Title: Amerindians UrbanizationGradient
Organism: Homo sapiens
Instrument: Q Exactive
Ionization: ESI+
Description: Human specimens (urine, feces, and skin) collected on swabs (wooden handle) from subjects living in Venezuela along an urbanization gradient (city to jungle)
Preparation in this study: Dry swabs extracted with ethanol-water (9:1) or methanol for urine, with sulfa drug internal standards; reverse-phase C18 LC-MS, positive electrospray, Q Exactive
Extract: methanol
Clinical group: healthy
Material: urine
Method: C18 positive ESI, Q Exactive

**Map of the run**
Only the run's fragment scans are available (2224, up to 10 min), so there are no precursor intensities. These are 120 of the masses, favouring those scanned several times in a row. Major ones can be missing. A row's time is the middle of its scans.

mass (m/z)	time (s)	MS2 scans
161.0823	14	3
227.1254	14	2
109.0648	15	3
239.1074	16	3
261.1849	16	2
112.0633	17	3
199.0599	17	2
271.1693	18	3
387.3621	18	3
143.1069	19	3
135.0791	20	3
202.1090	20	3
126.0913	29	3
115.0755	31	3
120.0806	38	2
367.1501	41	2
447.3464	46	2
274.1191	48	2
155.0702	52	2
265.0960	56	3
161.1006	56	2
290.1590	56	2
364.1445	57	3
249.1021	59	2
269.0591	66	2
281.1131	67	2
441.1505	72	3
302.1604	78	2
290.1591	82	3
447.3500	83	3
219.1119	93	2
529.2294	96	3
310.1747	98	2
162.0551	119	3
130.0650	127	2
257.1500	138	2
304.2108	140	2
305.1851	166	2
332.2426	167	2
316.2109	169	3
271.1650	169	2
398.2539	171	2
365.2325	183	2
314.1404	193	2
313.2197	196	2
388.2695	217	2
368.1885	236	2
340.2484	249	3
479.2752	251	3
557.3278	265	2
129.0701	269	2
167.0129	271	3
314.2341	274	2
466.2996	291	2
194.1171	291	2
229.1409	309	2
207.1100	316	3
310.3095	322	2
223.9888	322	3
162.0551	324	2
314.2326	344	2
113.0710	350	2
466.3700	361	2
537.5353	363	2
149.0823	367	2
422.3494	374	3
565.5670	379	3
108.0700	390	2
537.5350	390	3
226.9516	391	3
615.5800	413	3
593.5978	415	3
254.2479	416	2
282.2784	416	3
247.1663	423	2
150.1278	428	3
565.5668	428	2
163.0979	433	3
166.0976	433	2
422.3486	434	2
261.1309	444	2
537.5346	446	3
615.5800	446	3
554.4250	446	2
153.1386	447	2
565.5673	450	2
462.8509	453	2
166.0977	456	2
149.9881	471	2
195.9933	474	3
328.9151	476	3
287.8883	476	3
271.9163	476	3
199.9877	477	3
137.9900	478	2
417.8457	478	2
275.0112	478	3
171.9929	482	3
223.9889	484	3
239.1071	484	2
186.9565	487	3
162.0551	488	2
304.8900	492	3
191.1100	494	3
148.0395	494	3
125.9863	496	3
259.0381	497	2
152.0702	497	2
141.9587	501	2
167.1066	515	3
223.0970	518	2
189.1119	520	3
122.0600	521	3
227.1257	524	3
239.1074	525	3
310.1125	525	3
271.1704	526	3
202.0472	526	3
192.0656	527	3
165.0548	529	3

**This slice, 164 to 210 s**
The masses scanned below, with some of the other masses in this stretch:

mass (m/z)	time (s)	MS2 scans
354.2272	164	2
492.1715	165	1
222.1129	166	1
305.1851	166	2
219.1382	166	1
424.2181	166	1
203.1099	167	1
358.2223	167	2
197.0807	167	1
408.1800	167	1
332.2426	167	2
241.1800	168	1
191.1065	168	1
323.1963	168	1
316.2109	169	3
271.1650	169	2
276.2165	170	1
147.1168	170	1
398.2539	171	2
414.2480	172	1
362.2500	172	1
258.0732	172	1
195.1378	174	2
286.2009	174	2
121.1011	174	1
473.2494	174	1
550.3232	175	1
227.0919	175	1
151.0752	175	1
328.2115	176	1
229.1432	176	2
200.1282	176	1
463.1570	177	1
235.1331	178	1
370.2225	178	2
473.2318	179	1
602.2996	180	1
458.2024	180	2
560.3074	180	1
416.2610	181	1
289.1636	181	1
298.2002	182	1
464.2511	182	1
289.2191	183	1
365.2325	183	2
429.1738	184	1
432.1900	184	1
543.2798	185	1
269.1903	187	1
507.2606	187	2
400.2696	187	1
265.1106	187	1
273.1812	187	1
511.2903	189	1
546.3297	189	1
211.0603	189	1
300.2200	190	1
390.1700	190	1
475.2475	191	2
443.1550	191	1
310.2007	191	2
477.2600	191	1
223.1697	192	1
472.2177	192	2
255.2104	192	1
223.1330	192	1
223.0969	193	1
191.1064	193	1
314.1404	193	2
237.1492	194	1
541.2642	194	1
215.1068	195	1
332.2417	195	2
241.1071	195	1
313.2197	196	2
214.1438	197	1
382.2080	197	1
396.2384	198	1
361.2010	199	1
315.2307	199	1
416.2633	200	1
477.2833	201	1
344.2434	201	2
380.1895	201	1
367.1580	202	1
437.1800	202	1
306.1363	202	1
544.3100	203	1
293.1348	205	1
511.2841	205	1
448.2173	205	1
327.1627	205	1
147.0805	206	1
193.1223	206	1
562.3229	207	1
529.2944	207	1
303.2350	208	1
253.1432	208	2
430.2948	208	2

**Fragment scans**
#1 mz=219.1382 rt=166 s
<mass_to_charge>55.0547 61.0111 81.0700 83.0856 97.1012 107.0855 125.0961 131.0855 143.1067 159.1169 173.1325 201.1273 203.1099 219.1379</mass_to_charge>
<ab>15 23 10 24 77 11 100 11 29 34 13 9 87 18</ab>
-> The ion is C14H19O2+. Estimated probability 0.99.
Assigned peaks:
  219.1379 precursor
  201.1273 C14H17O+ (H2O lost)
  173.1325 C13H17+ (CH2O2 lost)
  159.1169 C12H15+ (C2H4O2 lost)
  143.1067 C8H15O2+ (C6H4 lost)
  131.0855 C10H11+ (C4H8O2 lost)
  125.0961 C8H13O+ (C6H6O lost)
  107.0855 C8H11+
  97.1012 C7H13+
  83.0856 C6H11+
  81.0700 C6H9+
  55.0547 C4H7+

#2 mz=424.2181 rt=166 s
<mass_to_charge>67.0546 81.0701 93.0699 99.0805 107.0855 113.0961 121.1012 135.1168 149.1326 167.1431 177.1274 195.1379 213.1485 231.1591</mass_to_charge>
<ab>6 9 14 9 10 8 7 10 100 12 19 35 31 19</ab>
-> C18H34NO10+; most likely C18H30O10 as [M+NH4]+. No structure assigned. Estimated probability 1.00.
Assigned peaks:
  231.1591 C12H23O4+
  213.1485 C12H21O3+
  195.1379 C12H19O2+
  177.1274 C12H17O+
  167.1431 C11H19O+
  149.1326 C11H17+
  135.1168 C10H15+
  121.1012 C9H13+
  113.0961 C7H13O+
  107.0855 C8H11+
  99.0805 C6H11O+
  93.0699 C7H9+
  81.0701 C6H9+
  67.0546 C5H7+

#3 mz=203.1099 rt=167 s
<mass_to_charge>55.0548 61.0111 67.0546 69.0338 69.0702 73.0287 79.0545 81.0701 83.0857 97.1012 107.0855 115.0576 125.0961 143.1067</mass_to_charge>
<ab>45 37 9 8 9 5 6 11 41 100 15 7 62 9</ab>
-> The ion is C10H19O2S+. Estimated probability 0.98.
Assigned peaks:
  143.1067 C8H15O2+ (C2H4S lost)
  125.0961 C8H13O+ (C2H6OS lost)
  115.0576 C6H11S+ (C4H8O2 lost)
  107.0855 C8H11+
  97.1012 C7H13+
  83.0857 C6H11+
  81.0701 C6H9+
  79.0545 C6H7+
  73.0287 C3H5O2+
  69.0702 C5H9+
  69.0338 C4H5O+
  67.0546 C5H7+
  61.0111 C2H5S+
  55.0548 C4H7+

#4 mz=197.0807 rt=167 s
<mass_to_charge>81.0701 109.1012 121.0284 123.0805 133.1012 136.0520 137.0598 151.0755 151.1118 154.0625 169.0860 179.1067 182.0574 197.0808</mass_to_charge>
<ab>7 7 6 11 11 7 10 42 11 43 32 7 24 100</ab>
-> The ion is C10H13O4+. Estimated probability 1.00.
Assigned peaks:
  197.0808 precursor
  182.0574 C9H10O4+•
  169.0860 C9H13O3+ (CO lost)
  154.0625 C8H10O3+•
  151.0755 C9H11O2+ (CH2O2 lost)
  137.0598 C8H9O2+ (C2H4O2 lost)
  136.0520 C8H8O2+•
  123.0805 C8H11O+ (C2H2O3 lost)
  121.0284 C7H5O2+ (C3H8O2 lost)
  109.1012 C8H13+ (C2O4 lost)
  81.0701 C6H9+

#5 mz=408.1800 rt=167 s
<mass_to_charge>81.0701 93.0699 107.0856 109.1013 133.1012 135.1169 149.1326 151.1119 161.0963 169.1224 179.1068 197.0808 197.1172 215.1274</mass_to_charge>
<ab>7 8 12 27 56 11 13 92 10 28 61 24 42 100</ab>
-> Candidate ion formulas, none certain: C24H26NO5+ 0.72; C16H30N3O7S+ 0.11. If right, neutral C24H25NO5, [M+H]+. If C24H26NO5+: fragment formulas: 215.1274 C11H19O4+, 197.1172 C11H17O3+, 197.0808 C10H13O4+, 179.1068 C11H15O2+, 169.1224 C10H17O2+, 161.0963 C11H13O+, 151.1119 C10H15O+, 149.1326 C11H17+, 135.1169 C10H15+, 133.1012 C10H13+, 109.1013 C8H13+, 107.0856 C8H11+, 93.0699 C7H9+, 81.0701 C6H9+.

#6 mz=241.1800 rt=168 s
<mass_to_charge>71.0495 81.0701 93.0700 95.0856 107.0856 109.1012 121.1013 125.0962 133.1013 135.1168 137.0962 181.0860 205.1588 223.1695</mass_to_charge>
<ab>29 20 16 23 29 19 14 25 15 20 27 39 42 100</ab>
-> C14H25O3+; most likely C14H24O3 as [M+H]+. No structure assigned. Estimated probability 0.76.
Assigned peaks:
  223.1695 C14H23O2+ (H2O lost)
  205.1588 C14H21O+ (2 H2O lost)
  137.0962 C9H13O+
  135.1168 C10H15+
  125.0962 C8H13O+
  121.1013 C9H13+
  109.1012 C8H13+
  107.0856 C8H11+
  95.0856 C7H11+
  93.0700 C7H9+
  81.0701 C6H9+
  71.0495 C4H7O+

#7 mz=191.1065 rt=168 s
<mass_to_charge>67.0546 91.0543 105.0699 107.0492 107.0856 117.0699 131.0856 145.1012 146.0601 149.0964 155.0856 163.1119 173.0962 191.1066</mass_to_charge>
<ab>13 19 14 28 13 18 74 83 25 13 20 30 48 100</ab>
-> The ion is C12H15O2+. Estimated probability 1.00.
Assigned peaks:
  191.1066 precursor
  173.0962 C12H13O+ (H2O lost)
  163.1119 C11H15O+ (CO lost)
  155.0856 C12H11+ (2 H2O lost)
  149.0964 C10H13O+ (C2H2O lost)
  145.1012 C11H13+ (CH2O2 lost)
  131.0856 C10H11+ (C2H4O2 lost)
  117.0699 C9H9+ (C3H6O2 lost)
  107.0856 C8H11+ (C4H4O2 lost)
  107.0492 C7H7O+ (C5H8O lost)
  105.0699 C8H9+ (C4H6O2 lost)
  91.0543 C7H7+
  67.0546 C5H7+

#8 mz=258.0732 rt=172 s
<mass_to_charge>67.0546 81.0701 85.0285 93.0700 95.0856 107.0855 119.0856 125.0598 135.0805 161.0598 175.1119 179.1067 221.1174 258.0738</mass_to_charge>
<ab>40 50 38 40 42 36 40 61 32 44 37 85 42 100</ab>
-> Low-mass fragments fit 119.0856 C9H11+, 107.0855 C8H11+, 95.0856 C7H11+, 93.0700 C7H9+, 85.0285 C4H5O2+, 81.0701 C6H9+, 67.0546 C5H7+.

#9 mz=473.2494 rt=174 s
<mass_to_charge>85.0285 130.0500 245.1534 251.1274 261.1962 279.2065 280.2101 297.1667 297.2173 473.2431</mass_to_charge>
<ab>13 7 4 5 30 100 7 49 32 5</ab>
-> Mass differences fit C6H8O6 to 297.2173. Low-mass fragments fit 130.0500 C5H8NO3+, 85.0285 C4H5O2+. Candidate ion formulas, none certain: C22H37N2O9+ 0.37.

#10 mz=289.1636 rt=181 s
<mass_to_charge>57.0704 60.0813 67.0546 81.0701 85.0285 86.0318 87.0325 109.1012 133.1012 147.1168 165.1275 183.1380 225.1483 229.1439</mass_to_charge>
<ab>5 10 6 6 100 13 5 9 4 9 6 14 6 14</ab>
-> C14H25O6+; most likely C14H24O6 as [M+H]+. No structure assigned. This scan alone may not settle the call. Estimated probability 0.78.
Assigned peaks:
  229.1439 C12H21O4+ (C2H4O2 lost)
  225.1483 C13H21O3+ (CH2O2 + H2O lost)
  183.1380 C11H19O2+
  165.1275 C11H17O+
  147.1168 C11H15+
  133.1012 C10H13+
  109.1012 C8H13+
  85.0285 C4H5O2+
  81.0701 C6H9+
  67.0546 C5H7+
  57.0704 C4H9+

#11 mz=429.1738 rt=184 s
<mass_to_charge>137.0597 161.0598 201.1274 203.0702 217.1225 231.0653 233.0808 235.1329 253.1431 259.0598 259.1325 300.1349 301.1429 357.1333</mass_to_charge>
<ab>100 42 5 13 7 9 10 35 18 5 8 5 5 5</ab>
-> Mass differences fit C6H8O6 to 253.1431. Candidate ion formulas, none certain: C20H29O10+ 0.25.

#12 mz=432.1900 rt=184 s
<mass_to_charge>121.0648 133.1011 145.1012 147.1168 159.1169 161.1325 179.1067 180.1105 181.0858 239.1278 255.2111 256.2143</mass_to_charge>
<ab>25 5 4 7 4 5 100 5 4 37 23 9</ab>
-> Low-mass fragments fit 161.1325 C12H17+, 147.1168 C11H15+, 133.1011 C10H13+.

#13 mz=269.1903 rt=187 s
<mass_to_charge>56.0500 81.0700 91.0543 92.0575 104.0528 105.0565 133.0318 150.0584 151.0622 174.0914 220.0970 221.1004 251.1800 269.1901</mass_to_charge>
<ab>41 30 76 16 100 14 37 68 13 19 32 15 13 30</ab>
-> Tentative composition C19H25O+. Possibly formed in the source. Some main peaks are unassigned, so the spectrum may be mixed.

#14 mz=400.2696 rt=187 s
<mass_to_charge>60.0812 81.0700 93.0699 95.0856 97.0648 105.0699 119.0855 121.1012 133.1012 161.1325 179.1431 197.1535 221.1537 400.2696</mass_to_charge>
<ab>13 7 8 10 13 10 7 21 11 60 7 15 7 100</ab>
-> Tentatively the lipid CAR 14:2;O2 (C21H37NO6, [M+H]+). Estimated probability 0.59.
Assigned peaks:
  400.2696 precursor
  221.1537 C14H21O2+
  197.1535 C12H21O2+
  179.1431 C12H19O+
  161.1325 C12H17+
  133.1012 C10H13+
  121.1012 C9H13+
  119.0855 C9H11+
  105.0699 C8H9+
  97.0648 C6H9O+
  95.0856 C7H11+
  93.0699 C7H9+
  81.0700 C6H9+
  60.0812 C3H10N+

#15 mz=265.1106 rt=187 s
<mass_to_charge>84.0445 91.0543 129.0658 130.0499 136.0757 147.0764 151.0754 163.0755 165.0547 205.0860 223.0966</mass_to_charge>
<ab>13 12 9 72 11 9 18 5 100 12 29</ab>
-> Tentative composition C11H21O5S+. Another ion of the same compound would help confirm this.

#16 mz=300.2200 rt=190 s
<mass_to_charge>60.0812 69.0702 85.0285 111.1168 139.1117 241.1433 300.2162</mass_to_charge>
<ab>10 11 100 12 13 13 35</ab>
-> Low-mass fragments fit 111.1168 C8H15+, 85.0285 C4H5O2+, 69.0702 C5H9+, 60.0812 C3H10N+.

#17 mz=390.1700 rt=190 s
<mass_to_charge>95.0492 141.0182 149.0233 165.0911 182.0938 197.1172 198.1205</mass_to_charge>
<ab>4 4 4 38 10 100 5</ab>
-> Candidate ion formulas, none certain: C24H24NO4+ 0.83. If right, neutral C24H23NO4, [M+H]+. If C24H24NO4+: assigned product ions: 197.1172 C11H17O3+, 165.0911 C10H13O2+, 149.0233 C8H5O3+, 141.0182 C6H5O4+, 95.0492 C6H7O+.

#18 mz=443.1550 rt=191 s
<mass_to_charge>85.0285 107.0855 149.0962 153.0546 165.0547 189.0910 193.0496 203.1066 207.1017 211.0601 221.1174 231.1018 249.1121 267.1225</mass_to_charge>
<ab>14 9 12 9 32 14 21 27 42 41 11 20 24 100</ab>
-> C20H27O11+; most likely C20H26O11 as [M+H]+. No structure assigned. Estimated probability 0.83.
Assigned peaks:
  267.1225 C14H19O5+
  249.1121 C14H17O4+
  231.1018 C14H15O3+
  221.1174 C13H17O3+
  211.0601 C10H11O5+
  207.1017 C12H15O3+
  203.1066 C13H15O2+
  193.0496 C10H9O4+
  189.0910 C12H13O2+
  165.0547 C9H9O3+
  153.0546 C8H9O3+
  149.0962 C10H13O+
  107.0855 C8H11+
  85.0285 C4H5O2+

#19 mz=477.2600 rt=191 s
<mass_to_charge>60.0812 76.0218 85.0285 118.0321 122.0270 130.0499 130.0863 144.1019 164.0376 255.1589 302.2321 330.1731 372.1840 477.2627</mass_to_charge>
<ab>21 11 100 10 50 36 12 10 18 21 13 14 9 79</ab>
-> C22H41N2O7S+; most likely C22H40N2O7S as [M+H]+. No structure assigned. Estimated probability 0.72.
Assigned peaks:
  477.2627 precursor
  372.1840 C18H30NO5S+
  330.1731 C16H28NO4S+
  302.2321 C16H32NO4+
  255.1589 C14H23O4+
  164.0376 C5H10NO3S+
  144.1019 C7H14NO2+
  130.0863 C6H12NO2+
  130.0499 C5H8NO3+
  122.0270 C3H8NO2S+
  118.0321 C4H8NOS+
  85.0285 C4H5O2+
  76.0218 C2H6NS+
  60.0812 C3H10N+

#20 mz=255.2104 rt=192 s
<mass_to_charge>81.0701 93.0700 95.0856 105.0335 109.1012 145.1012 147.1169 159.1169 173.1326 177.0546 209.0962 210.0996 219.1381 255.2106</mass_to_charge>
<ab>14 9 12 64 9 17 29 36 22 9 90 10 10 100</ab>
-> Tentative composition C19H27+.

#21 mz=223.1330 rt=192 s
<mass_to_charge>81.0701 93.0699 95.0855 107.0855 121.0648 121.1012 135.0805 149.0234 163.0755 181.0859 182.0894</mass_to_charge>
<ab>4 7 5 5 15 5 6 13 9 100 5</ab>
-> C13H19O3+; most likely C13H18O3 as [M+H]+. No structure assigned. Estimated probability 0.77.
Assigned peaks:
  181.0859 C10H13O3+ (C3H6 lost)
  163.0755 C10H11O2+ (C3H8O lost)
  135.0805 C9H11O+ (C4H8O2 lost)
  121.1012 C9H13+
  121.0648 C8H9O+
  107.0855 C8H11+
  95.0855 C7H11+
  93.0699 C7H9+
  81.0701 C6H9+

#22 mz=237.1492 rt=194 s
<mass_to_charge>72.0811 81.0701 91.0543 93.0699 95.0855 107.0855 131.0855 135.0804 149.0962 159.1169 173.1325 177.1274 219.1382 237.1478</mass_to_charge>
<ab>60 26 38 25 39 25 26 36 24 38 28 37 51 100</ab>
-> The ion is C14H21O3+. Estimated probability 1.00.
Assigned peaks:
  237.1478 precursor
  219.1382 C14H19O2+ (H2O lost)
  177.1274 C12H17O+ (C2H4O2 lost)
  173.1325 C13H17+ (CH2O2 + H2O lost)
  159.1169 C12H15+ (C2H6O3 lost)
  149.0962 C10H13O+ (C4H8O2 lost)
  135.0804 C9H11O+
  131.0855 C10H11+
  107.0855 C8H11+
  95.0855 C7H11+
  93.0699 C7H9+
  91.0543 C7H7+
  81.0701 C6H9+

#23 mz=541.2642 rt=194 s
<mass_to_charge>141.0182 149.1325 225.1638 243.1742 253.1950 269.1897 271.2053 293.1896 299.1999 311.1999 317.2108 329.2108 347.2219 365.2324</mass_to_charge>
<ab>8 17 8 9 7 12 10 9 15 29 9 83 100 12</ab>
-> [M+H]+ of C27H40O11; a weak lead is CC12CCC(OC3OC(C(=O)O)C(O)C(O)C3O)CC1CCC1C2C(=O)CC2(C)C1CCC2(O)C(=O)CO or something close to it. Estimated probability 0.52. Class: Steroids and steroid derivatives.
Candidates for C27H40O11 [M+H]+, with the chance of each:
  CC12CCC(OC3OC(C(=O)O)C(O)C(O)C3O)CC1CCC1C2C(=O)CC2(C)C1CCC2(O)C(=O)CO: 0.33
  CC12CCC(O)CC1CCC1C2C(=O)CC2(C)C1CCC2(O)C(=O)COC1OC(C(=O)O)C(O)C(O)C1O: 0.23
  something else: 0.44
Assigned peaks:
  365.2324 C21H33O5+
  347.2219 C21H31O4+
  329.2108 C21H29O3+
  317.2108 C20H29O3+
  311.1999 C21H27O2+
  299.1999 C20H27O2+
  293.1896 C21H25O+
  271.2053 C19H27O+
  269.1897 C19H25O+
  253.1950 C19H25+
  243.1742 C17H23O+
  225.1638 C17H21+
  149.1325 C11H17+
  141.0182 C6H5O4+

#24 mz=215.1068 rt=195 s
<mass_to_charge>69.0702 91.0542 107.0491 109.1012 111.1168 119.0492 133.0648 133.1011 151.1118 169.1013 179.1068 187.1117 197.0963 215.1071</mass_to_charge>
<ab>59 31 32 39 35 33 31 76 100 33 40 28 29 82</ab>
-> The ion is C14H15O2+. Estimated probability 0.99.
Assigned peaks:
  215.1071 precursor
  197.0963 C14H13O+ (H2O lost)
  187.1117 C13H15O+ (CO lost)
  169.1013 C13H13+ (CH2O2 lost)
  133.1011 C10H13+ (C4H2O2 lost)
  133.0648 C9H9O+ (C5H6O lost)
  119.0492 C8H7O+ (C6H8O lost)
  107.0491 C7H7O+
  91.0542 C7H7+
  69.0702 C5H9+

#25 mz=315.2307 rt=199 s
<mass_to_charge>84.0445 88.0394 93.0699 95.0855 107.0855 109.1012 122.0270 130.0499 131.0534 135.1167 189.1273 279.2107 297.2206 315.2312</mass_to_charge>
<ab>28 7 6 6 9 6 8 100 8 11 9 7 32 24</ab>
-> The ion is C21H31O2+. Some main peaks are unassigned, so the spectrum may be mixed.

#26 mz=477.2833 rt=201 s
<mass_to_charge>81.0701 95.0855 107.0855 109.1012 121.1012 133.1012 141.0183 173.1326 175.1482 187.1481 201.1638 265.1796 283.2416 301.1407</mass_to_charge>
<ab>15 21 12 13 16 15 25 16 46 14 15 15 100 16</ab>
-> Tentative composition C27H41O7+. Estimated probability 0.72.
Assigned peaks:
  283.2416 C21H31+
  265.1796 C16H25O3+
  201.1638 C15H21+
  187.1481 C14H19+
  175.1482 C13H19+
  173.1326 C13H17+
  141.0183 C6H5O4+
  133.1012 C10H13+
  121.1012 C9H13+
  109.1012 C8H13+
  107.0855 C8H11+
  95.0855 C7H11+
  81.0701 C6H9+

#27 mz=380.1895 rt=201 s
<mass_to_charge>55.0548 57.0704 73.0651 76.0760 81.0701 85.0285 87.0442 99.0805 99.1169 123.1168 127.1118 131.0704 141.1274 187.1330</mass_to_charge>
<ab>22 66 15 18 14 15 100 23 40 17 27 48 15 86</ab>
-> Candidate ion formulas, none certain: C20H30NO4S+ 0.52; C16H30NO9+ 0.19. If right, neutral C20H29NO4S, [M+H]+. If C20H30NO4S+: fragments: 187.1330 C10H19O3+, 141.1274 C9H17O+, 131.0704 C6H11O3+, 127.1118 C8H15O+, 123.1168 C9H15+, 99.1169 C7H15+, 99.0805 C6H11O+, 87.0442 C4H7O2+, 85.0285 C4H5O2+, 81.0701 C6H9+, 76.0760 C3H10NO+, 73.0651 C4H9O+, 57.0704 C4H9+, 55.0548 C4H7+.

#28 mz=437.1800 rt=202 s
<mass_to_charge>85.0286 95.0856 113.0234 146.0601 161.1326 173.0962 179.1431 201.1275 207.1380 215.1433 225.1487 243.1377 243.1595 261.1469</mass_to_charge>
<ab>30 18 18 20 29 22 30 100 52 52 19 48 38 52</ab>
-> Tentative composition C22H29O9+. Estimated probability 0.80.
Assigned peaks:
  243.1595 C13H23O4+
  243.1377 C16H19O2+
  225.1487 C13H21O3+
  215.1433 C15H19O+
  207.1380 C13H19O2+
  201.1275 C14H17O+
  179.1431 C12H19O+
  173.0962 C12H13O+
  161.1326 C12H17+
  113.0234 C5H5O3+
  95.0856 C7H11+
  85.0286 C4H5O2+

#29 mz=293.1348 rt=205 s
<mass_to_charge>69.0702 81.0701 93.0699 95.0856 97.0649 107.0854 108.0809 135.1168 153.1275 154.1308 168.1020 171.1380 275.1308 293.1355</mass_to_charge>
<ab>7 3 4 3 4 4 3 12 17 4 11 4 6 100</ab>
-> Tentative composition C14H22NaO5+. This scan alone may not settle the call. Estimated probability 0.71.
Assigned peaks:
  293.1355 precursor
  171.1380 C10H19O2+
  153.1275 C10H17O+
  135.1168 C10H15+
  107.0854 C8H11+
  97.0649 C6H9O+
  95.0856 C7H11+
  93.0699 C7H9+
  81.0701 C6H9+
  69.0702 C5H9+

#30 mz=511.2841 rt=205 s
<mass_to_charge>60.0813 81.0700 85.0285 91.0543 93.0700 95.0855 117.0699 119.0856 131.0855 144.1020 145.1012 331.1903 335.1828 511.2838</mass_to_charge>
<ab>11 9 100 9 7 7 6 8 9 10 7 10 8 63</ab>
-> Low-mass fragments fit 145.1012 C11H13+, 131.0855 C10H11+, 119.0856 C9H11+, 117.0699 C9H9+, 95.0855 C7H11+, 93.0700 C7H9+, 91.0543 C7H7+, 85.0285 C4H5O2+, 81.0700 C6H9+, 60.0813 C3H10N+. Candidate ion formulas, none certain: C26H43N2O6S+ 0.32.

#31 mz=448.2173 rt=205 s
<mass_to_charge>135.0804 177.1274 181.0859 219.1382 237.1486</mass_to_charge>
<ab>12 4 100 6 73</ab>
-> Tentative composition C20H34NO10+. Estimated probability 0.57.
Assigned peaks:
  237.1486 C14H21O3+
  219.1382 C14H19O2+
  181.0859 C10H13O3+
  177.1274 C12H17O+
  135.0804 C9H11O+

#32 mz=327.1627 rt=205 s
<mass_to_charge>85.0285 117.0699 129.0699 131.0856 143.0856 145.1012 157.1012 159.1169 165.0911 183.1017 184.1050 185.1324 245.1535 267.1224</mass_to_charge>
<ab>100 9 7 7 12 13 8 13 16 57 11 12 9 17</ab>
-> Tentative composition C17H27O4S+. Another ion of the same compound would help confirm this. Estimated probability 0.53.
Assigned peaks:
  245.1535 C16H21O2+
  185.1324 C14H17+
  183.1017 C10H15O3+
  165.0911 C10H13O2+
  159.1169 C12H15+
  157.1012 C12H13+
  145.1012 C11H13+
  143.0856 C11H11+
  131.0856 C10H11+
  129.0699 C10H9+
  117.0699 C9H9+
  85.0285 C4H5O2+

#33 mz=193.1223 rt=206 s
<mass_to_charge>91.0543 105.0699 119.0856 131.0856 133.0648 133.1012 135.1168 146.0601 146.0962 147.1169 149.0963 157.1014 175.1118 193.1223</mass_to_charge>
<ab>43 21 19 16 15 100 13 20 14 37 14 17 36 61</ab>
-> Likely Jasmonic acid, CCC=CCC1C(=O)CCC1CC(=O)O or a close isomer (C12H18O3, [M+H-H2O]+). Estimated probability 0.79.
Candidates for C12H18O3 [M+H-H2O]+, with the chance of each:
  Jasmonic acid, CCC=CCC1C(=O)CCC1CC(=O)O: 0.45
  something else: 0.55
Assigned peaks:
  193.1223 precursor
  175.1118 C12H15O+ (H2O lost)
  157.1014 C12H13+ (2 H2O lost)
  149.0963 C10H13O+ (C2H4O lost)
  147.1169 C11H15+ (CH2O2 lost)
  135.1168 C10H15+ (C2H2O2 lost)
  133.1012 C10H13+ (C2H4O2 lost)
  133.0648 C9H9O+ (C3H8O lost)
  131.0856 C10H11+ (C2H6O2 lost)
  119.0856 C9H11+ (C3H6O2 lost)
  105.0699 C8H9+ (C4H8O2 lost)
  91.0543 C7H7+

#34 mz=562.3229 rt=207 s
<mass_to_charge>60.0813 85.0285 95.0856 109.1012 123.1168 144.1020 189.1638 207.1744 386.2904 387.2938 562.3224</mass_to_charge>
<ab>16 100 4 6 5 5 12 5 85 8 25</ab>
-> C27H48NO11+; most likely C27H47NO11 as [M+H]+. No structure assigned. Estimated probability 0.81.
Assigned peaks:
  562.3224 precursor
  386.2904 C21H40NO5+
  207.1744 C14H23O+
  189.1638 C14H21+
  144.1020 C7H14NO2+
  123.1168 C9H15+
  109.1012 C8H13+
  95.0856 C7H11+
  85.0285 C4H5O2+
  60.0813 C3H10N+

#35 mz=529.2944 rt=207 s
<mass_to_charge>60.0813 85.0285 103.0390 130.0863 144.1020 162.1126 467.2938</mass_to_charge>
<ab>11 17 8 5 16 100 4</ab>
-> Low-mass fragments fit 103.0390 C4H7O3+, 85.0285 C4H5O2+, 60.0813 C3H10N+. Candidate ion formulas, none certain: C26H45N2O7S+ 0.30.

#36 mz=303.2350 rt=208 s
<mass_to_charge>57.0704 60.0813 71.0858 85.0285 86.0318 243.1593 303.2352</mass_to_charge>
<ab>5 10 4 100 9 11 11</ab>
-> Low-mass fragments fit 85.0285 C4H5O2+, 60.0813 C3H10N+, 57.0704 C4H9+. Candidate ion formulas, none certain: C17H35O2S+ 0.43.

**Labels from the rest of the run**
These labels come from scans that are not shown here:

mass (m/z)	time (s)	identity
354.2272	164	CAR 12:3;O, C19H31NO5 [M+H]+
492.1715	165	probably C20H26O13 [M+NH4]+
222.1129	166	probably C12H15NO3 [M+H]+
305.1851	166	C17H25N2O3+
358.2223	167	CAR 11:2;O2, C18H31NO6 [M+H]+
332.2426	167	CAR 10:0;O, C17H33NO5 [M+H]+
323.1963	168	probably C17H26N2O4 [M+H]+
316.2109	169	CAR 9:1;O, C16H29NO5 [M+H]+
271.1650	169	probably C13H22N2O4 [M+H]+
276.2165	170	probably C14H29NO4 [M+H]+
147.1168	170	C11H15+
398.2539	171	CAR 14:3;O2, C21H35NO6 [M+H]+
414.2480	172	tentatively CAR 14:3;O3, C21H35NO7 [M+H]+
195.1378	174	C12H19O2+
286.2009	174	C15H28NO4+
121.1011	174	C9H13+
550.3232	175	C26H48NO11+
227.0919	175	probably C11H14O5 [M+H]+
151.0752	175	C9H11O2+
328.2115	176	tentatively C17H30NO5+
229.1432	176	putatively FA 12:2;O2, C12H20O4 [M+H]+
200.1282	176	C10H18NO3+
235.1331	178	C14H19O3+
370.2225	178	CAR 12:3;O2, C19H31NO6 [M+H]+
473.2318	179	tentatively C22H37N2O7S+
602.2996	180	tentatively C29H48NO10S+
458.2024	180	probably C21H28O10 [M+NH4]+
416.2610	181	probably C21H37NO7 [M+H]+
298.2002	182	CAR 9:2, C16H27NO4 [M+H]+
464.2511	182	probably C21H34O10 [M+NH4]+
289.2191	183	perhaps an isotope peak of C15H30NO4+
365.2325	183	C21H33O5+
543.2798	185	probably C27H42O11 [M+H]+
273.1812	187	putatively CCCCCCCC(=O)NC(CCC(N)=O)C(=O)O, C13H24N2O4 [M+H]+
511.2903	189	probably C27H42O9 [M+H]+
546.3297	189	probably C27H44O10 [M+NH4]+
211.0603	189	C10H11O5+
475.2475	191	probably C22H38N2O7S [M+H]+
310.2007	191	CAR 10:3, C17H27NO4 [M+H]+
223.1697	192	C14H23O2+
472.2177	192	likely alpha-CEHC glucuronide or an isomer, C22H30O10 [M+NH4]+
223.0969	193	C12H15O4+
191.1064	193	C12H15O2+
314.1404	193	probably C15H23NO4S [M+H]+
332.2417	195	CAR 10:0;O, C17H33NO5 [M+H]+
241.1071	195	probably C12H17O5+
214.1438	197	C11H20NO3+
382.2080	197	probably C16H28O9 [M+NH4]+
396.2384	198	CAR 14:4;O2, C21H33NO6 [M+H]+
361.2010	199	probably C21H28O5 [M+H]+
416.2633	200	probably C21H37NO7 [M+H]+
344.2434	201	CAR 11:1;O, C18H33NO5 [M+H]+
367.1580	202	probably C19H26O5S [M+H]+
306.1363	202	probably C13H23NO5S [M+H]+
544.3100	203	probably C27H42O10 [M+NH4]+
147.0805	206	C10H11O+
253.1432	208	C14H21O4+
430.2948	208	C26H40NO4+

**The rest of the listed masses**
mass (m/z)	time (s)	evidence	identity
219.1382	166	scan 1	C14H19O2+
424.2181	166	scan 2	probably C18H30O10 [M+NH4]+
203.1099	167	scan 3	C10H19O2S+
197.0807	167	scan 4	C10H13O4+
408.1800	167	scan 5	no label
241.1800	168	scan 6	probably C14H24O3 [M+H]+
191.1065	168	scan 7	C12H15O2+
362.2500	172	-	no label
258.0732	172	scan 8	no label
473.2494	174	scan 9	no label
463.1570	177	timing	probably [M+Na]+ of the molecule that gives 458.2024 (C21H28O10)
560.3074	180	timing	probably [M+NH4]+ of the molecule that gives 543.2798 (C27H42O11)
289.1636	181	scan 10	probably C14H24O6 [M+H]+
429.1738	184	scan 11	no label
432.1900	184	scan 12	no label
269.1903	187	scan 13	tentatively C19H25O+ (the spectrum may be mixed)
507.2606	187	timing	probably [M+H-2H2O]+ of the molecule that gives 543.2798 (C27H42O11)
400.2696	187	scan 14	tentatively CAR 14:2;O2, C21H37NO6 [M+H]+
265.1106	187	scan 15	tentatively C11H21O5S+
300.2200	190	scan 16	no label
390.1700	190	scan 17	no label
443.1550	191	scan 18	probably C20H26O11 [M+H]+
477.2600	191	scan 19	probably C22H40N2O7S [M+H]+
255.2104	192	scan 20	tentatively C19H27+
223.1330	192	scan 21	probably C13H18O3 [M+H]+
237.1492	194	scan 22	C14H21O3+
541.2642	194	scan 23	tentatively CC12CCC(OC3OC(C(=O)O)C(O)C(O)C3O)CC1CCC1C2C(=O)CC2(C)C1CCC2(O)C(=O)CO or an isomer, C27H40O11 [M+H]+
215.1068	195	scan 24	C14H15O2+
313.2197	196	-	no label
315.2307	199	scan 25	probably C21H31O2+ (the spectrum may be mixed)
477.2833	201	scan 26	tentatively C27H41O7+
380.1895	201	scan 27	no label
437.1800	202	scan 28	tentatively C22H29O9+
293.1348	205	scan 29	tentatively C14H22NaO5+
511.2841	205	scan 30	no label
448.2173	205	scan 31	tentatively C20H34NO10+
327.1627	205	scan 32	tentatively C17H27O4S+
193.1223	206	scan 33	likely Jasmonic acid or an isomer, C12H18O3 [M+H-H2O]+
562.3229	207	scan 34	probably C27H47NO11 [M+H]+
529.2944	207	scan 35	no label
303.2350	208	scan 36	no label

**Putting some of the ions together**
- At 180 s, 2 masses probably come from one molecule, C21H28O10: 458.2024 [M+NH4]+ and 463.1570 [M+Na]+.
- At 185 s, 3 masses probably come from one molecule, C27H42O11: 543.2798 [M+H]+, 560.3074 [M+NH4]+ and 507.2606 [M+H-2H2O]+.